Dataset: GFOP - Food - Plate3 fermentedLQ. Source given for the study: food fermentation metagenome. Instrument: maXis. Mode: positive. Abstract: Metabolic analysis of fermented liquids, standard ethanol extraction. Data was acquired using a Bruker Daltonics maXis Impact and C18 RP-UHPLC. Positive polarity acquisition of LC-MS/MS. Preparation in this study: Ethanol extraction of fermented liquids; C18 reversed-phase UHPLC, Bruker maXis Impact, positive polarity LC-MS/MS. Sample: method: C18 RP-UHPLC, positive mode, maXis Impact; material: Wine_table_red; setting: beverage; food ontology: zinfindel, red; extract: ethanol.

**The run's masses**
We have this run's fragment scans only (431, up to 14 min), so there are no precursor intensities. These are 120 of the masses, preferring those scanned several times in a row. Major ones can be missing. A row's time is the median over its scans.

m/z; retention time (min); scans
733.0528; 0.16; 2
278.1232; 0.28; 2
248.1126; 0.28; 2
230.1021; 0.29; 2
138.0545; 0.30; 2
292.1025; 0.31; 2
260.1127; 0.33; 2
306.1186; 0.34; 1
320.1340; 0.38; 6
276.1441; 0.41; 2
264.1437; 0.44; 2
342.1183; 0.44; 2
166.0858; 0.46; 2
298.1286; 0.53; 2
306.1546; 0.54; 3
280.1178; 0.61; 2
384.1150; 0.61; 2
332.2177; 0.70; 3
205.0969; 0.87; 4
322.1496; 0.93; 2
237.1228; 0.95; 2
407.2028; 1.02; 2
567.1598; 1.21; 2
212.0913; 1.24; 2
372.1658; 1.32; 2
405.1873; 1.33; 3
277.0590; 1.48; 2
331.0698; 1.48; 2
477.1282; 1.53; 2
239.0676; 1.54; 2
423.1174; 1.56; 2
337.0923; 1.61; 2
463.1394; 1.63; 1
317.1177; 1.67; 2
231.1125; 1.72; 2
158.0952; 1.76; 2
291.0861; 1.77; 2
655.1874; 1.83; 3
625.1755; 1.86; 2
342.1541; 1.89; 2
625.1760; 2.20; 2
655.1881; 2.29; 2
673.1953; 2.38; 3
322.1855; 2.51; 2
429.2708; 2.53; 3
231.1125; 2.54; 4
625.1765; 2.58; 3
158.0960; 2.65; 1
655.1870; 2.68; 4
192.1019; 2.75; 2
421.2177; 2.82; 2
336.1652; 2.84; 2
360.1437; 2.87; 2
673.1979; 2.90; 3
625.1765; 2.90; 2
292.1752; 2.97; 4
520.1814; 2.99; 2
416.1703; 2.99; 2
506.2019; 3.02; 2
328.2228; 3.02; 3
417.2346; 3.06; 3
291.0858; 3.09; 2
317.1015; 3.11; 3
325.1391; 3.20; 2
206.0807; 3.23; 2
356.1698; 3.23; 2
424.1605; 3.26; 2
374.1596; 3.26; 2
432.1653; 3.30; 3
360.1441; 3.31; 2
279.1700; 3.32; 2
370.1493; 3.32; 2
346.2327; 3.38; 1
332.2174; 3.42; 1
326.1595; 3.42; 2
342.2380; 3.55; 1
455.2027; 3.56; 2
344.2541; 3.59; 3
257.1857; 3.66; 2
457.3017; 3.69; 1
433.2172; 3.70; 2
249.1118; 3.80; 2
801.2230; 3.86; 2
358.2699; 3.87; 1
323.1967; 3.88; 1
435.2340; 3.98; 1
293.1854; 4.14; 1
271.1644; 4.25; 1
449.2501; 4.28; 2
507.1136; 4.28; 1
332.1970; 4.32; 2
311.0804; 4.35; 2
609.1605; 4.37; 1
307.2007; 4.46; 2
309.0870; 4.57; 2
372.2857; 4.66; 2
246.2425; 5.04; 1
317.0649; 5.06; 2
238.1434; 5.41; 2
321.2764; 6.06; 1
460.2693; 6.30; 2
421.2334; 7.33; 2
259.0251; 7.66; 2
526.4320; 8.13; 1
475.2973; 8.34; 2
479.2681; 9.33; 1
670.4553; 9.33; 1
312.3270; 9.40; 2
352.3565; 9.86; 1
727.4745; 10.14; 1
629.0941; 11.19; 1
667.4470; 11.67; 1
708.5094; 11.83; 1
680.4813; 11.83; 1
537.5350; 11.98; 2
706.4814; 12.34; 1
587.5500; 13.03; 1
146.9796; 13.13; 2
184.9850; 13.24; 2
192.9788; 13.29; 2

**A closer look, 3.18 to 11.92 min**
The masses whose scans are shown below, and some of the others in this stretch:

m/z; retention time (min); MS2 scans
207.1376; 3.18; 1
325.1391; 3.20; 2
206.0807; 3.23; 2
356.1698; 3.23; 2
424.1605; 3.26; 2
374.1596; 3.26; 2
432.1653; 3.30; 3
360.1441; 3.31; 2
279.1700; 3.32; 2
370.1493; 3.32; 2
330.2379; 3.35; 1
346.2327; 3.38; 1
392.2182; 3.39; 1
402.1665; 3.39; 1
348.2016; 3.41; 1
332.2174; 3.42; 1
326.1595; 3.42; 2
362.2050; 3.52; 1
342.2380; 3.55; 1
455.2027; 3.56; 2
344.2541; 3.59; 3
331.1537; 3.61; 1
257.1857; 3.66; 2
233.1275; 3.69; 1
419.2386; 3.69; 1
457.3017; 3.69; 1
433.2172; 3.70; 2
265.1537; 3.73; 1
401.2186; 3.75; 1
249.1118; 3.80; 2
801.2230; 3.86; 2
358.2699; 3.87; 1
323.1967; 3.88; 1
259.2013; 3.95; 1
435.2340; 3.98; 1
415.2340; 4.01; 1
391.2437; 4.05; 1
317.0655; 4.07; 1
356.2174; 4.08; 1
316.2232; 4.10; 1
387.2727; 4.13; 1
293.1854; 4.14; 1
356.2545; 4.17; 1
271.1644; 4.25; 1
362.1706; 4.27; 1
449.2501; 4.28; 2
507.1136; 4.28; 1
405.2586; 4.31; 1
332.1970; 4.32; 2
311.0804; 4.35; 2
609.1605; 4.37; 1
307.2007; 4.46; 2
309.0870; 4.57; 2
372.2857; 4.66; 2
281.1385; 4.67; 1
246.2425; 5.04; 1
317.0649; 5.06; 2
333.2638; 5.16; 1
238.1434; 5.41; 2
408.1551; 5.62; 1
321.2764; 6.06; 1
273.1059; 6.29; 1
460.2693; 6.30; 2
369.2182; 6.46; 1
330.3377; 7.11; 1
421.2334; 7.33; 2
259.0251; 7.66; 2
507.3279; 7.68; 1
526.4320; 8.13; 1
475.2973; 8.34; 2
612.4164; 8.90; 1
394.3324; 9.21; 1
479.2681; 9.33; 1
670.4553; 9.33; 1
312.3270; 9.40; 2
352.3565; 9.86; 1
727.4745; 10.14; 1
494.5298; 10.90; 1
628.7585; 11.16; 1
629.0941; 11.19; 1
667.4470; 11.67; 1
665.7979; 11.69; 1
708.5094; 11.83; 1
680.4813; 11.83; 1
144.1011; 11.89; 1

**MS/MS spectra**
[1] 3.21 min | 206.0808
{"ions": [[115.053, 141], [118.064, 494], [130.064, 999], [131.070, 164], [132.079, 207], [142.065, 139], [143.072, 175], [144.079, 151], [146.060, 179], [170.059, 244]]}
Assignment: [M+H]+ of Indolelactic acid (C11H11NO3); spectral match. O=C(O)C(O)Cc1c[nH]c2ccccc12. Compound class: Organoheterocyclic compounds / Indoles and derivatives.
Peak formulas, by exact mass: 115.053 = C9H7+ (C2H5NO3 lost); 118.064 = C8H8N+ (*c1c[nH]c2ccccc12); 130.064 = C9H8N+ indolylmethyl (quinolinium); 142.065 = C10H8N+ (CH2O2 + H2O lost); 143.072 = C10H9N+•; 146.060 = C9H8NO+ (C2H4O2 lost); 170.059 = C11H8NO+ (2 H2O lost)

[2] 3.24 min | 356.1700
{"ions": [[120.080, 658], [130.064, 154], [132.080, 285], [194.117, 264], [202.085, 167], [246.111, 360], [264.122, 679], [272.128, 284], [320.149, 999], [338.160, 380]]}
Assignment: C17H26NO7+; most likely C17H25NO7 as [M+H]+. No structure assigned. Likely class: Carboxylic acids and derivatives.
Peak formulas, by exact mass: 120.080 = C8H10N+; 130.064 = C9H8N+; 132.080 = C9H10N+; 194.117 = C11H16NO2+; 246.111 = C14H16NO3+; 264.122 = C14H18NO4+ (C3H8O3 lost); 272.128 = C16H18NO3+; 320.149 = C17H22NO5+ (2 H2O lost); 338.160 = C17H24NO6+ (H2O lost)

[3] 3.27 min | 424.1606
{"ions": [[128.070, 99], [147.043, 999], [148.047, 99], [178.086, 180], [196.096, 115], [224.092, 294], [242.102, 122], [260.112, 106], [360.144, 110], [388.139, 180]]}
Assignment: C20H26NO9+; most likely C20H25NO9 as [M+H]+. No structure assigned.
Peak formulas, by exact mass: 128.070 = C6H10NO2+; 147.043 = C9H7O2+; 178.086 = C10H12NO2+; 196.096 = C10H14NO3+; 224.092 = C11H14NO4+; 242.102 = C11H16NO5+; 260.112 = C11H18NO6+; 360.144 = C19H22NO6+ (CH2O2 + H2O lost); 388.139 = C20H22NO7+ (2 H2O lost)
Possible structures for C20H25NO9 [M+H]+ (probability): 0.10 O=C(C=Cc1ccc(O)cc1)OCC1OC(O)(CN2CCCC2C(=O)O)C(O)C1O (in silico); 0.04 O=C(C=Cc1ccc(O)cc1)OC1COC(O)(CN2CCCC2C(=O)O)C(O)C1O (in silico); 0.86 other

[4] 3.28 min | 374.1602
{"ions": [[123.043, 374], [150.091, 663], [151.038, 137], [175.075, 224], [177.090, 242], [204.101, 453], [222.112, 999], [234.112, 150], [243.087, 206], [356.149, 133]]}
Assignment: C20H24NO6+; most likely C20H23NO6 as [M+H]+. No structure assigned. Likely class: Flavonoids.
Peak formulas, by exact mass: 123.043 = C7H7O2+; 150.091 = C9H12NO+; 151.038 = C8H7O3+; 175.075 = C11H11O2+; 177.090 = C11H13O2+; 204.101 = C12H14NO2+; 222.112 = C12H16NO3+; 234.112 = C13H16NO3+; 243.087 = C14H13NO3+•; 356.149 = C20H22NO5+ (H2O lost)
Possible structures for C20H23NO6 [M+H]+ (probability): 0.08 Oc1ccc(C2Oc3cc(O)c(C4CCCCN4)c(O)c3CC2O)cc1O (in silico); 0.04 Oc1ccc(C2Oc3c(c(O)cc(O)c3C3CCCCN3)CC2O)cc1O (in silico); 0.88 other

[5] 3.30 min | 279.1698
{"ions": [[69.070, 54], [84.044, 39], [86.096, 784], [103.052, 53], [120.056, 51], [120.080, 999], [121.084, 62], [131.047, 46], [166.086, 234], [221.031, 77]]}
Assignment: H-Leu-Phe-OH, C15H22N2O3, [M+H]+, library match (level 2). SMILES CC(C)CC(N)C(=O)NC(Cc1ccccc1)C(=O)O Regioisomers cannot be ruled out by MS2. Compound class: Organic acids and derivatives > Carboxylic acids and derivatives.
Peak formulas, by exact mass: 69.070 = C5H9+; 86.096 = C5H12N+; 120.080 = C8H10N+; 166.086 = C9H12NO2+

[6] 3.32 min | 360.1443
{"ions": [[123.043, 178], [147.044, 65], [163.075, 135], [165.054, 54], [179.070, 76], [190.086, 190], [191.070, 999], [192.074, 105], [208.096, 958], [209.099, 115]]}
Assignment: C19H22NO6+; most likely C19H21NO6 as [M+H]+. No structure assigned. Likely class: Flavonoids.
Peak formulas, by exact mass: 123.043 = C7H7O2+; 147.044 = C9H7O2+; 163.075 = C10H11O2+; 165.054 = C9H9O3+; 179.070 = C10H11O3+; 190.086 = C11H12NO2+; 191.070 = C11H11O3+; 208.096 = C11H14NO3+
Possible structures for C19H21NO6 [M+H]+ (probability): 0.12 Oc1ccc(C2Oc3cc(O)c(C4CCCN4)c(O)c3CC2O)cc1O (in silico); 0.03 Oc1ccc(C2Oc3c(c(O)cc(O)c3C3CCCN3)CC2O)cc1O (in silico); 0.85 other

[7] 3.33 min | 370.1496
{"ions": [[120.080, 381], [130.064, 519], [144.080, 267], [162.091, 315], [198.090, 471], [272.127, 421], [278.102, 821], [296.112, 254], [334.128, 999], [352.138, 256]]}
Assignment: C17H24NO8+; most likely C17H23NO8 as [M+H]+. No structure assigned. Likely class: Carboxylic acids and derivatives.
Peak formulas, by exact mass: 120.080 = C8H10N+; 130.064 = C9H8N+; 144.080 = C10H10N+; 162.091 = C10H12NO+; 198.090 = C13H12NO+; 272.127 = C16H18NO3+; 278.102 = C14H16NO5+ (C3H8O3 lost); 296.112 = C14H18NO6+ (C3H6O2 lost); 334.128 = C17H20NO6+ (2 H2O lost); 352.138 = C17H22NO7+ (H2O lost)
Possible structures for C17H23NO8 [M+H]+ (probability): 0.18 CCOC(=O)C(Cc1ccccc1)NC(=O)C1OC(O)C(O)C(O)C1O (in silico); 0.82 other

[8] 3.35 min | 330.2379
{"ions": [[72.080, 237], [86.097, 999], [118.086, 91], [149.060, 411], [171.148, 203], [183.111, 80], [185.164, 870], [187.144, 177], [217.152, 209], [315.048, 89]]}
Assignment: C16H32N3O4+; most likely C16H31N3O4 as [M+H]+. No structure assigned. Likely class: Polypeptides.
Peak formulas, by exact mass: 72.080 = C4H10N+; 86.097 = C5H12N+; 118.086 = C5H12NO2+; 149.060 = C9H9O2+; 171.148 = C9H19N2O+; 183.111 = C9H15N2O2+; 185.164 = C10H21N2O+; 187.144 = C9H19N2O2+
Possible structures for C16H31N3O4 [M+H]+ (probability): 0.18 Leu-Val-Val, CC(C)CC(N)C(=O)NC(C(=O)NC(C(=O)O)C(C)C)C(C)C; 0.10 Ile-Val-Val, CCC(C)C(N)C(=O)NC(C(=O)NC(C(=O)O)C(C)C)C(C)C; 0.72 other

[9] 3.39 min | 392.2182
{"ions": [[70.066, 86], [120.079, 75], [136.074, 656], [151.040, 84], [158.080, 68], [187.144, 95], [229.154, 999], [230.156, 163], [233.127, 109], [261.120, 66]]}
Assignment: Tentatively Tyr-Pro-Ile, CCC(C)C(NC(=O)C1CCCN1C(=O)C(N)Cc1ccc(O)cc1)C(=O)O or a related isomer (C20H29N3O5, [M+H]+).
Peak formulas, by exact mass: 70.066 = C4H8N+; 136.074 = C8H10NO+; 158.080 = C7H12NO3+; 187.144 = C9H19N2O2+; 229.154 = C11H21N2O3+; 233.127 = C13H17N2O2+
Possible structures for C20H29N3O5 [M+H]+ (probability): 0.10 Tyr-Pro-Ile, CCC(C)C(NC(=O)C1CCCN1C(=O)C(N)Cc1ccc(O)cc1)C(=O)O; 0.90 other

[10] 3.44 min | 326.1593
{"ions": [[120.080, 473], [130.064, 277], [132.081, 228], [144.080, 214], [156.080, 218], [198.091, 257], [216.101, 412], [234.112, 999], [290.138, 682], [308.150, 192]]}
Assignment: C16H24NO6+; most likely C16H23NO6 as [M+H]+. No structure assigned. Likely class: Carboxylic acids and derivatives.
Peak formulas, by exact mass: 120.080 = C8H10N+; 130.064 = C9H8N+; 132.081 = C9H10N+; 144.080 = C10H10N+; 156.080 = C11H10N+; 198.091 = C13H12NO+; 216.101 = C13H14NO2+; 234.112 = C13H16NO3+ (C3H8O3 lost); 290.138 = C16H20NO4+ (2 H2O lost); 308.150 = C16H22NO5+ (H2O lost)

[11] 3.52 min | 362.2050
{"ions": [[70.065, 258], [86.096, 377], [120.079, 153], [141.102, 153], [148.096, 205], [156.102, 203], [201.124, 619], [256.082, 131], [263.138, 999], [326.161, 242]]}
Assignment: Low-mass fragments fit 156.102 C8H14NO2+, 148.096 C6H14NO3+, 141.102 C7H13N2O+, 86.096 C5H12N+, 70.065 C4H8N+. Possible markers: 86.096 (leucine or isoleucine immonium), 70.065 (proline immonium). No confident formula. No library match.

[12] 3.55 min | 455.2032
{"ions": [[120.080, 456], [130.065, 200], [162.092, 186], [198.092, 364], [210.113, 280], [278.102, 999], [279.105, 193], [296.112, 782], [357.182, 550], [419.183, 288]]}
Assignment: C21H31N2O9+; most likely C21H30N2O9 as [M+H]+. No structure assigned.
Peak formulas, by exact mass: 120.080 = C8H10N+; 130.065 = C9H8N+; 162.092 = C10H12NO+; 198.092 = C13H12NO+; 210.113 = C11H16NO3+; 278.102 = C14H16NO5+; 296.112 = C14H18NO6+; 357.182 = C20H25N2O4+; 419.183 = C21H27N2O7+ (2 H2O lost)

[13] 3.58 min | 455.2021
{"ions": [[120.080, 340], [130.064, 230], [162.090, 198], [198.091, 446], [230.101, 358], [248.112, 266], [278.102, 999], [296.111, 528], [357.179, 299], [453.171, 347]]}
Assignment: C21H31N2O9+; most likely C21H30N2O9 as [M+H]+. No structure assigned.
Peak formulas, by exact mass: 120.080 = C8H10N+; 130.064 = C9H8N+; 198.091 = C13H12NO+; 230.101 = C10H16NO5+; 248.112 = C10H18NO6+; 278.102 = C14H16NO5+; 296.111 = C14H18NO6+; 357.179 = C20H25N2O4+

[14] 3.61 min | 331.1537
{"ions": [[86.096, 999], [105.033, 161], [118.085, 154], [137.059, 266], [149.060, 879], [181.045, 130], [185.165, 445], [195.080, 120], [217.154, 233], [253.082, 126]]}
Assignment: Low-mass fragments fit 118.085 C5H12NO2+, 86.096 C5H12N+. Possible markers: 86.096 (leucine or isoleucine immonium). No confident formula. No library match.

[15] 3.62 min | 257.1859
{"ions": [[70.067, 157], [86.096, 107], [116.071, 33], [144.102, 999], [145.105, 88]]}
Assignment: C13H25N2O3+; most likely C13H24N2O3 as [M+H]+. No structure assigned. Likely class: Carboxylic acids and derivatives.
Peak formulas, by exact mass: 86.096 = C5H12N+; 144.102 = C7H14NO2+
Possible structures for C13H24N2O3 [M+H]+ (probability): 0.08 CCOC(=O)C1CCCN1C(=O)C(N)C(C)CC; 0.07 CCOC(=O)C1CCCN1C(=O)C(N)CC(C)C (in silico); 0.85 other

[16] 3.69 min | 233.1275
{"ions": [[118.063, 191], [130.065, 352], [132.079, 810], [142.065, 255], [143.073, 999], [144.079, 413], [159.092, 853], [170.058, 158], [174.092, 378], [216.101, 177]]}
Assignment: C13H17N2O2+; most likely C13H16N2O2 as [M+H]+. No structure assigned. This scan alone may not settle the call.
Peak formulas, by exact mass: 130.065 = C9H8N+; 132.079 = C9H10N+; 142.065 = C10H8N+ (C3H9NO2 lost); 143.073 = C10H9N+•; 144.079 = C10H10N+ (C3H7NO2 lost); 159.092 = C10H11N2+ (C3H6O2 lost); 216.101 = C13H14NO2+ (NH3 lost)
Possible structures for C13H16N2O2 [M+H]+ (probability): 0.09 Cc1nc(C)c(Cc2ccc(CO)o2)nc1C (in silico); 0.03 1-(furan-2-yl)-2-(3,5,6-trimethylpyrazin-2-yl)ethanol, Cc1nc(C)c(CC(O)c2ccco2)nc1C; 0.88 other

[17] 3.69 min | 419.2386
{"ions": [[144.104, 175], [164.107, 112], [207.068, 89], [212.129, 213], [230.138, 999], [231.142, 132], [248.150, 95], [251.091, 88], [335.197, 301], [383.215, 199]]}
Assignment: C19H35N2O8+; most likely C19H34N2O8 as [M+H]+. No structure assigned. Likely class: Carboxylic acids and derivatives.
Peak formulas, by exact mass: 164.107 = C10H14NO+; 212.129 = C14H16N2+•; 230.138 = C11H20NO4+; 248.150 = C11H22NO5+; 335.197 = C18H27N2O4+; 383.215 = C19H31N2O6+ (2 H2O lost)

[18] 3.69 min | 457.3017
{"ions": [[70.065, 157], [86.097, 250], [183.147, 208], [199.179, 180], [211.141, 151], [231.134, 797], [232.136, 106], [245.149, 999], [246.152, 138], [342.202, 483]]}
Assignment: Low-mass fragments fit 86.097 C5H12N+, 70.065 C4H8N+. Possible markers: 86.097 (leucine or isoleucine immonium), 70.065 (proline immonium). No confident formula. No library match.

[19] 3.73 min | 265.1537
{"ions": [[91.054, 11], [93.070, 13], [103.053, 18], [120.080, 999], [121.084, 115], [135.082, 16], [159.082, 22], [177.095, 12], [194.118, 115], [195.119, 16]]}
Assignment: Ion formula probably C14H21N2O3+.
Peak formulas, by exact mass: 120.080 = C8H10N+; 194.118 = C11H16NO2+ (C3H5NO lost)

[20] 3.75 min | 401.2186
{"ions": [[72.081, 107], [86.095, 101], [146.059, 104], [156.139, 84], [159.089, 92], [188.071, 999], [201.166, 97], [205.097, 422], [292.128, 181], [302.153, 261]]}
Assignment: Low-mass fragments fit 86.095 C5H12N+, 72.081 C4H10N+. No confident formula. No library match.

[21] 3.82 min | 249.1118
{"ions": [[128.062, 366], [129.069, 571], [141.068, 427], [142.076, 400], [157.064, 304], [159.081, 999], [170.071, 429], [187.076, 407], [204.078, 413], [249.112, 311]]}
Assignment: The ion is C14H17O4+.
Peak formulas, by exact mass: 128.062 = C10H8+•; 129.069 = C10H9+; 141.068 = C11H9+; 157.064 = C11H9O+ (C3H8O3 lost); 159.081 = C11H11O+ (C3H6O3 lost); 170.071 = C12H10O+•; 187.076 = C12H11O2+ (C2H6O2 lost); 204.078 = C12H12O3+•; 249.112 = precursor

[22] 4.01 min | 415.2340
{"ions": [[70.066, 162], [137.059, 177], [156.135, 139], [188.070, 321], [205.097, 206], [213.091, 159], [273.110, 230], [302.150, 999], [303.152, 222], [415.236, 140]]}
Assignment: Ion formula probably C22H31N4O4+.
Peak formulas, by exact mass: 137.059 = C8H9O2+; 188.070 = C11H10NO2+; 205.097 = C11H13N2O2+; 213.091 = C14H13O2+; 302.150 = C16H20N3O3+; 415.236 = precursor
Possible structures for C22H30N4O4 [M+H]+ (probability): 0.22 CCC(C)C(N)C(=O)N1CCCC1C(=O)NC(Cc1c[nH]c2ccccc12)C(=O)O; 0.06 CC(C)CC(N)C(=O)N1CCCC1C(=O)NC(Cc1c[nH]c2ccccc12)C(=O)O; 0.03 CC(C)CC(NC(=O)C1CCCN1)C(=O)NC(Cc1c[nH]c2ccccc12)C(=O)O; 0.69 other

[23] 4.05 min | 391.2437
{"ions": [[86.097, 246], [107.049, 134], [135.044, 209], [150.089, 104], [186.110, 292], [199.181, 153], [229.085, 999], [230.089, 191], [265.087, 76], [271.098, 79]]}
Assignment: Low-mass fragments fit 86.097 C5H12N+. Possible markers: 86.097 (leucine or isoleucine immonium). No confident formula. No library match.

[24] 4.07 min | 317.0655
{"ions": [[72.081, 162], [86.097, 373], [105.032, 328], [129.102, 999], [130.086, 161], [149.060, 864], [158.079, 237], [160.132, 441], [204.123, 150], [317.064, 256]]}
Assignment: Low-mass fragments fit 86.097 C5H12N+, 72.081 C4H10N+. Possible markers: 86.097 (leucine or isoleucine immonium). No confident formula. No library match.

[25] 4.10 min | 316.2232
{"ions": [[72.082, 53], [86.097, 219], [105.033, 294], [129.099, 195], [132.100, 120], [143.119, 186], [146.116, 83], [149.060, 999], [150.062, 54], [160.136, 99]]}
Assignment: Ion formula probably C15H30N3O4+. This spectrum alone may not be enough to confirm it.
Peak formulas, by exact mass: 86.097 = C5H12N+; 105.033 = C7H5O+; 149.060 = C9H9O2+

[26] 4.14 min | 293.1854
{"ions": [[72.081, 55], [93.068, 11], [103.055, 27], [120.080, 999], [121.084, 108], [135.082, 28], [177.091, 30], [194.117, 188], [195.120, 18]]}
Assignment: Likely CCOC(=O)C(Cc1ccccc1)NC(=O)C(N)C(C)C or a close isomer (C16H24N2O3, [M+H]+). Likely class: Carboxylic acids and derivatives.
Peak formulas, by exact mass: 72.081 = C4H10N+; 120.080 = C8H10N+; 194.117 = C11H16NO2+ (C5H9NO lost)

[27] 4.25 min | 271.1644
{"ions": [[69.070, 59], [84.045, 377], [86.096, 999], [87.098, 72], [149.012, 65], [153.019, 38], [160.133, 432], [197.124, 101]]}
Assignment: C13H23N2O4+; most likely C13H22N2O4 as [M+H]+. No structure assigned. Likely class: Carboxylic acids and derivatives.
Peak formulas, by exact mass: 69.070 = C5H9+; 84.045 = C4H6NO+; 86.096 = C5H12N+; 160.133 = C8H18NO2+
Possible structures for C13H22N2O4 [M+H]+ (probability): 0.21 CCOC(=O)C(NC(=O)C1CCC(=O)N1)C(C)CC (in silico); 0.79 other

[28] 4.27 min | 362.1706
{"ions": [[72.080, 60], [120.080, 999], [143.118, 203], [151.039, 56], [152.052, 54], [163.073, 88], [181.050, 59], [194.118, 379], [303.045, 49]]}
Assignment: Tentative formulas, best first: C18H24N3O5+ 0.75. Top candidate: [M+H]+ of C18H23N3O5. Assuming C18H24N3O5+: peaks explained: 194.118 C11H16NO2+, 181.050 C9H9O4+, 151.039 C8H7O3+, 143.118 C7H15N2O+, 120.080 C8H10N+, 72.080 C4H10N+. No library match.

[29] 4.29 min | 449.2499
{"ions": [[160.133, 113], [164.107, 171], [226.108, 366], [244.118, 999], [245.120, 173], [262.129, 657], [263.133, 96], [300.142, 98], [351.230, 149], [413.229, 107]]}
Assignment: Precursor loses 2 H2O to 413.229. Low-mass fragments fit 160.133 C8H18NO2+. No confident formula. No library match.

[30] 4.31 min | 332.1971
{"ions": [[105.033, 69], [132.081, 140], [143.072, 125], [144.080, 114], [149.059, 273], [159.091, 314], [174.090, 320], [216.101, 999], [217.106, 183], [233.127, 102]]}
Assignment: C18H26N3O3+; most likely C18H25N3O3 as [M+H]+. No structure assigned. Likely class: Carboxylic acids and derivatives.
Peak formulas, by exact mass: 105.033 = C7H5O+; 132.081 = C9H10N+; 143.072 = C10H9N+•; 144.080 = C10H10N+; 149.059 = C9H9O2+; 159.091 = C10H11N2+; 174.090 = C11H12NO+; 216.101 = C13H14NO2+; 233.127 = C13H17N2O2+ (C5H9NO lost)
Possible structures for C18H25N3O3 [M+H]+ (probability): 0.22 CCOC(=O)C(Cc1c[nH]c2ccccc12)NC(=O)C(N)C(C)C (in silico); 0.78 other

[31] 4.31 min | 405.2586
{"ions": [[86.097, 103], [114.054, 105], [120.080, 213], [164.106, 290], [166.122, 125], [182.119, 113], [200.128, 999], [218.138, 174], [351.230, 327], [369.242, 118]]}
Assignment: Low-mass fragments fit 120.080 C8H10N+, 114.054 C5H8NO2+, 86.097 C5H12N+. Possible markers: 120.080 (phenylalanine immonium). No confident formula. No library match.

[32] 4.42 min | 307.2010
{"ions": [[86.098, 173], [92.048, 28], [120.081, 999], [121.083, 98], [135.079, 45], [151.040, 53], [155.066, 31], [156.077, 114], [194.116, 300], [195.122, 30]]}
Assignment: C17H27N2O3+; most likely C17H26N2O3 as [M+H]+. No structure assigned. Likely class: Carboxylic acids and derivatives. This scan alone may not settle the call.
Peak formulas, by exact mass: 120.081 = C8H10N+; 194.116 = C11H16NO2+
Possible structures for C17H26N2O3 [M+H]+ (probability): 0.18 CCOC(=O)C(CC(C)C)NC(=O)C(N)Cc1ccccc1 (in silico); 0.82 other

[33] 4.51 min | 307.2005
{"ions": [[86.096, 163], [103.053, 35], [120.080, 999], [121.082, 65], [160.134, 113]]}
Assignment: C17H27N2O3+; most likely C17H26N2O3 as [M+H]+. No structure assigned. Likely class: Carboxylic acids and derivatives.
Peak formulas, by exact mass: 86.096 = C5H12N+; 120.080 = C8H10N+; 160.134 = C8H18NO2+
Possible structures for C17H26N2O3 [M+H]+ (probability): 0.20 CCOC(=O)C(CC(C)C)NC(=O)C(N)Cc1ccccc1 (in silico); 0.80 other

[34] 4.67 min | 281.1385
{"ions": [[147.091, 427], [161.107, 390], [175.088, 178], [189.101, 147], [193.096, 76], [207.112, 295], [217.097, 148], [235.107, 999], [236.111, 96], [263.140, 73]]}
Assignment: Ion formula probably C15H21O5+. This spectrum alone may not be enough to confirm it. Some main peaks are unassigned, so the spectrum may be mixed.

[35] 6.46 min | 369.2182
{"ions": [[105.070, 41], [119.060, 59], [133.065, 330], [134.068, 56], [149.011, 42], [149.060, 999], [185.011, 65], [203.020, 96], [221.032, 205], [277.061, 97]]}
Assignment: Likely Methoxyfenozide, COc1cccc(C(=O)NN(C(=O)c2cc(C)cc(C)c2)C(C)(C)C)c1C (C22H28N2O3, [M+H]+). Likely class: Benzene and substituted derivatives.
Peak formulas, by exact mass: 105.070 = C8H9+ (*c1cc(C)cc(C)c1); 119.060 = C7H7N2+; 133.065 = C9H9O+ (*C(=O)c1cc(C)cc(C)c1); 149.060 = C9H9O2+ (*C(=O)c1cccc(OC)c1C)
Possible structures for C22H28N2O3 [M+H]+ (probability): 0.82 Methoxyfenozide, COc1cccc(C(=O)NN(C(=O)c2cc(C)cc(C)c2)C(C)(C)C)c1C; 0.18 other

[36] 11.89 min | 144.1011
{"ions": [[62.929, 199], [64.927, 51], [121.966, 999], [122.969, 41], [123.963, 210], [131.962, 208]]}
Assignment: Reads as inorganic or metal-containing ion.

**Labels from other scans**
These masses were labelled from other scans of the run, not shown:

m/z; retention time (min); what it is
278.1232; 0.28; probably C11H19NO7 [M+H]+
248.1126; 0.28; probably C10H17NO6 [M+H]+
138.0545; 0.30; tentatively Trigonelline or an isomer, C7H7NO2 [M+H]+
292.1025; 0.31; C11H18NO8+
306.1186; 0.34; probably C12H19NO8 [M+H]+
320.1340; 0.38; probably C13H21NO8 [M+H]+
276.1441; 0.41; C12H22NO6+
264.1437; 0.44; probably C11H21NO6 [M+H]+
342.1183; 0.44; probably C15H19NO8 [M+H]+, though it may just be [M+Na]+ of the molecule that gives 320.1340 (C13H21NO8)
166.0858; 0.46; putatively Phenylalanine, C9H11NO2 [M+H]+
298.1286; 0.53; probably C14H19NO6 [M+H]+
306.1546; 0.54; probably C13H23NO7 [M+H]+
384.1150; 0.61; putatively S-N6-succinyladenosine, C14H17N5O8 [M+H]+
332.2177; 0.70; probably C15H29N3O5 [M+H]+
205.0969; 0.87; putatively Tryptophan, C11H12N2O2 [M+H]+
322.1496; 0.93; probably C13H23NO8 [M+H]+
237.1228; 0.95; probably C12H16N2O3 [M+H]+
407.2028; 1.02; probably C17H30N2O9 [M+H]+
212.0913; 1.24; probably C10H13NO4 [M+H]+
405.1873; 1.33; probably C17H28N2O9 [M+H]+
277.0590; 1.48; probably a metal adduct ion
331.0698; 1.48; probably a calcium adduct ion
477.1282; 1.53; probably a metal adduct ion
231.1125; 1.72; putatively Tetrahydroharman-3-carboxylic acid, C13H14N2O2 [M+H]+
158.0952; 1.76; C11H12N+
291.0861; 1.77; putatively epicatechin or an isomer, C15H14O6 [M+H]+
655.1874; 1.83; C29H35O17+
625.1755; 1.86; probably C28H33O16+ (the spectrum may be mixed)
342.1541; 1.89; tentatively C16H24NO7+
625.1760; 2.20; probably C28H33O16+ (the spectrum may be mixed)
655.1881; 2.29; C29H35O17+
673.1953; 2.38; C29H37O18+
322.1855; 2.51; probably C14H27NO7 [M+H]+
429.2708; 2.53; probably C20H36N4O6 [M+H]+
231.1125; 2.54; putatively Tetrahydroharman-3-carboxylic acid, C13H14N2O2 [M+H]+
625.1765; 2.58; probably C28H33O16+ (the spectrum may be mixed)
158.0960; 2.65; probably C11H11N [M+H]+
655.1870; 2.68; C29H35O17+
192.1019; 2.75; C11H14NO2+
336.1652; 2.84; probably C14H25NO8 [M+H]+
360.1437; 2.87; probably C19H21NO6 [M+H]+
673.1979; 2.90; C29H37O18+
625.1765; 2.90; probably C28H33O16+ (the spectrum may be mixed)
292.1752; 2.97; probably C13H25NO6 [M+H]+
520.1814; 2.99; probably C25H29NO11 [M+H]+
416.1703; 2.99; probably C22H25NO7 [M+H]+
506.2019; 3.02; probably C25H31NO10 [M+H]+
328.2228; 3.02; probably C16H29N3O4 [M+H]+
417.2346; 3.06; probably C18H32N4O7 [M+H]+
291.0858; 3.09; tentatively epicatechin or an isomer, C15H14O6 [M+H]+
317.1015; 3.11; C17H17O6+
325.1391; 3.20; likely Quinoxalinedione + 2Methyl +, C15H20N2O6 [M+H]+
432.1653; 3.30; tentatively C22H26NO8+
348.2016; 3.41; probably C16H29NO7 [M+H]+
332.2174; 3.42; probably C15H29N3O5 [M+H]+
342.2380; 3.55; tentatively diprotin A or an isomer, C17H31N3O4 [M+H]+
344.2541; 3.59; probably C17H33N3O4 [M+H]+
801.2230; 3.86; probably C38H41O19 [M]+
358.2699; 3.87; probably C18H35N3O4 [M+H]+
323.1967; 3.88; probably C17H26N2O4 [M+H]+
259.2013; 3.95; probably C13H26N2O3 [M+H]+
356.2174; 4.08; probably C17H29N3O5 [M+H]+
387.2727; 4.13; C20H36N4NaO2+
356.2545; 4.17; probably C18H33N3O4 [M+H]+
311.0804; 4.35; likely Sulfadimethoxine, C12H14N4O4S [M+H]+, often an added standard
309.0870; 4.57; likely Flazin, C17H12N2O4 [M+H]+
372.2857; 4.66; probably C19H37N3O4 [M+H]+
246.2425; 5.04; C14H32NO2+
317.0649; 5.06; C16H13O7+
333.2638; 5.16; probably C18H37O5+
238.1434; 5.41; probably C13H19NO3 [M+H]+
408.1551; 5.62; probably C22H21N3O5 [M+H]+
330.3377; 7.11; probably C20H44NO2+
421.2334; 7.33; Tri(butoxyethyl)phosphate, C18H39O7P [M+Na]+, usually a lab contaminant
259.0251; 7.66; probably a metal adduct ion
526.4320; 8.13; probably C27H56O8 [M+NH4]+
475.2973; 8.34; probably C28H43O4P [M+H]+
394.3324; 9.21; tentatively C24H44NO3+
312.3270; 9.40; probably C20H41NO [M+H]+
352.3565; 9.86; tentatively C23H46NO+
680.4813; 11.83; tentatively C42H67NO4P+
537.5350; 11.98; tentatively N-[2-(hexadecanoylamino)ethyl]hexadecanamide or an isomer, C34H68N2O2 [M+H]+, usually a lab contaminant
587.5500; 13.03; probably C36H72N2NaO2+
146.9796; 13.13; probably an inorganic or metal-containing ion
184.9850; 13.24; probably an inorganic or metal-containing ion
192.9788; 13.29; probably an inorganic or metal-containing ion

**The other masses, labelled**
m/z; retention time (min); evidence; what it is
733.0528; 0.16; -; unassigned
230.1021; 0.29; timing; probably [M+H-H2O]+ of the molecule that gives 248.1126 (C10H17NO6)
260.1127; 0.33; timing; probably [M+H-H2O]+ of the molecule that gives 278.1232 (C11H19NO7)
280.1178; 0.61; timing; probably [M+H-H2O]+ of the molecule that gives 298.1286 (C14H19NO6)
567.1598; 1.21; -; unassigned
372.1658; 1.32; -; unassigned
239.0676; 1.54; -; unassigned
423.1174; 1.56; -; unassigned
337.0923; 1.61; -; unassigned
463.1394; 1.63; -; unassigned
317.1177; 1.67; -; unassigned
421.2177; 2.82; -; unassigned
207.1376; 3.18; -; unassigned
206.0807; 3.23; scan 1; putatively Indolelactic acid, C11H11NO3 [M+H]+
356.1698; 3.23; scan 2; probably C17H25NO7 [M+H]+
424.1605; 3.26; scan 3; probably C20H25NO9 [M+H]+
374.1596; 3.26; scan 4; probably C20H23NO6 [M+H]+
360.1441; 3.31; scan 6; probably C19H21NO6 [M+H]+
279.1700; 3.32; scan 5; putatively H-Leu-Phe-OH or an isomer, C15H22N2O3 [M+H]+
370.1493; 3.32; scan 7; probably C17H23NO8 [M+H]+
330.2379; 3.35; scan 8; probably C16H31N3O4 [M+H]+
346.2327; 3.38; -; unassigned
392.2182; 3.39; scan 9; tentatively Tyr-Pro-Ile or an isomer, C20H29N3O5 [M+H]+
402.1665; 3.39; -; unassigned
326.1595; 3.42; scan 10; probably C16H23NO6 [M+H]+
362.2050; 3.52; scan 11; unassigned
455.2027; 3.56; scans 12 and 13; probably C21H30N2O9 [M+H]+
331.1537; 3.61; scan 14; unassigned
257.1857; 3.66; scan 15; probably C13H24N2O3 [M+H]+
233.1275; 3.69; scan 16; probably C13H16N2O2 [M+H]+
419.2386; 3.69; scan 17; probably C19H34N2O8 [M+H]+
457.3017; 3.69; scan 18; unassigned
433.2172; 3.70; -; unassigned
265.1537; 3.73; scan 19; tentatively C14H21N2O3+
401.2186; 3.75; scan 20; unassigned
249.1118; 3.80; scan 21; C14H17O4+
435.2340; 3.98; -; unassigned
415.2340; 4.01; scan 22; tentatively C22H31N4O4+
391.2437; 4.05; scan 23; unassigned
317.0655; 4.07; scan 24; unassigned
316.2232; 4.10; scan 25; tentatively C15H30N3O4+
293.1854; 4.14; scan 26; likely CCOC(=O)C(Cc1ccccc1)NC(=O)C(N)C(C)C or an isomer, C16H24N2O3 [M+H]+
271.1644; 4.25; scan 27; probably C13H22N2O4 [M+H]+
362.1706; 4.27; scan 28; unassigned
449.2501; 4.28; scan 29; unassigned
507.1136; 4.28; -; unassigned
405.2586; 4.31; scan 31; unassigned
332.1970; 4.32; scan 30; probably C18H25N3O3 [M+H]+
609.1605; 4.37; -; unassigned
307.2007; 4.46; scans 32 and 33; probably C17H26N2O3 [M+H]+
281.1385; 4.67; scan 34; tentatively C15H21O5+ (the spectrum may be mixed)
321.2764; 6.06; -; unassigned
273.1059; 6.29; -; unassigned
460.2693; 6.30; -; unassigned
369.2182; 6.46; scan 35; likely Methoxyfenozide, C22H28N2O3 [M+H]+
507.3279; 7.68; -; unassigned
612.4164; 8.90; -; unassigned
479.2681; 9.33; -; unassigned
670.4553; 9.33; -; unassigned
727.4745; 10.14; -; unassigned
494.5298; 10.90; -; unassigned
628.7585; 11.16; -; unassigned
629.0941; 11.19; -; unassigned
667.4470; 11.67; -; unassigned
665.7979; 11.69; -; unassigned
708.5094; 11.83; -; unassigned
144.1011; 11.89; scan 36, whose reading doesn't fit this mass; unassigned
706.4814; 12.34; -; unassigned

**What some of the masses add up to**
- At 0.28 min, 2 masses probably come from one molecule, C11H19NO7: 278.1232 [M+H]+ and 260.1127 [M+H-H2O]+.
- At 0.28 min, 2 masses probably come from one molecule, C10H17NO6: 248.1126 [M+H]+ and 230.1021 [M+H-H2O]+.
- At 0.53 min, 2 masses probably come from one molecule, C14H19NO6: 298.1286 [M+H]+ and 280.1178 [M+H-H2O]+.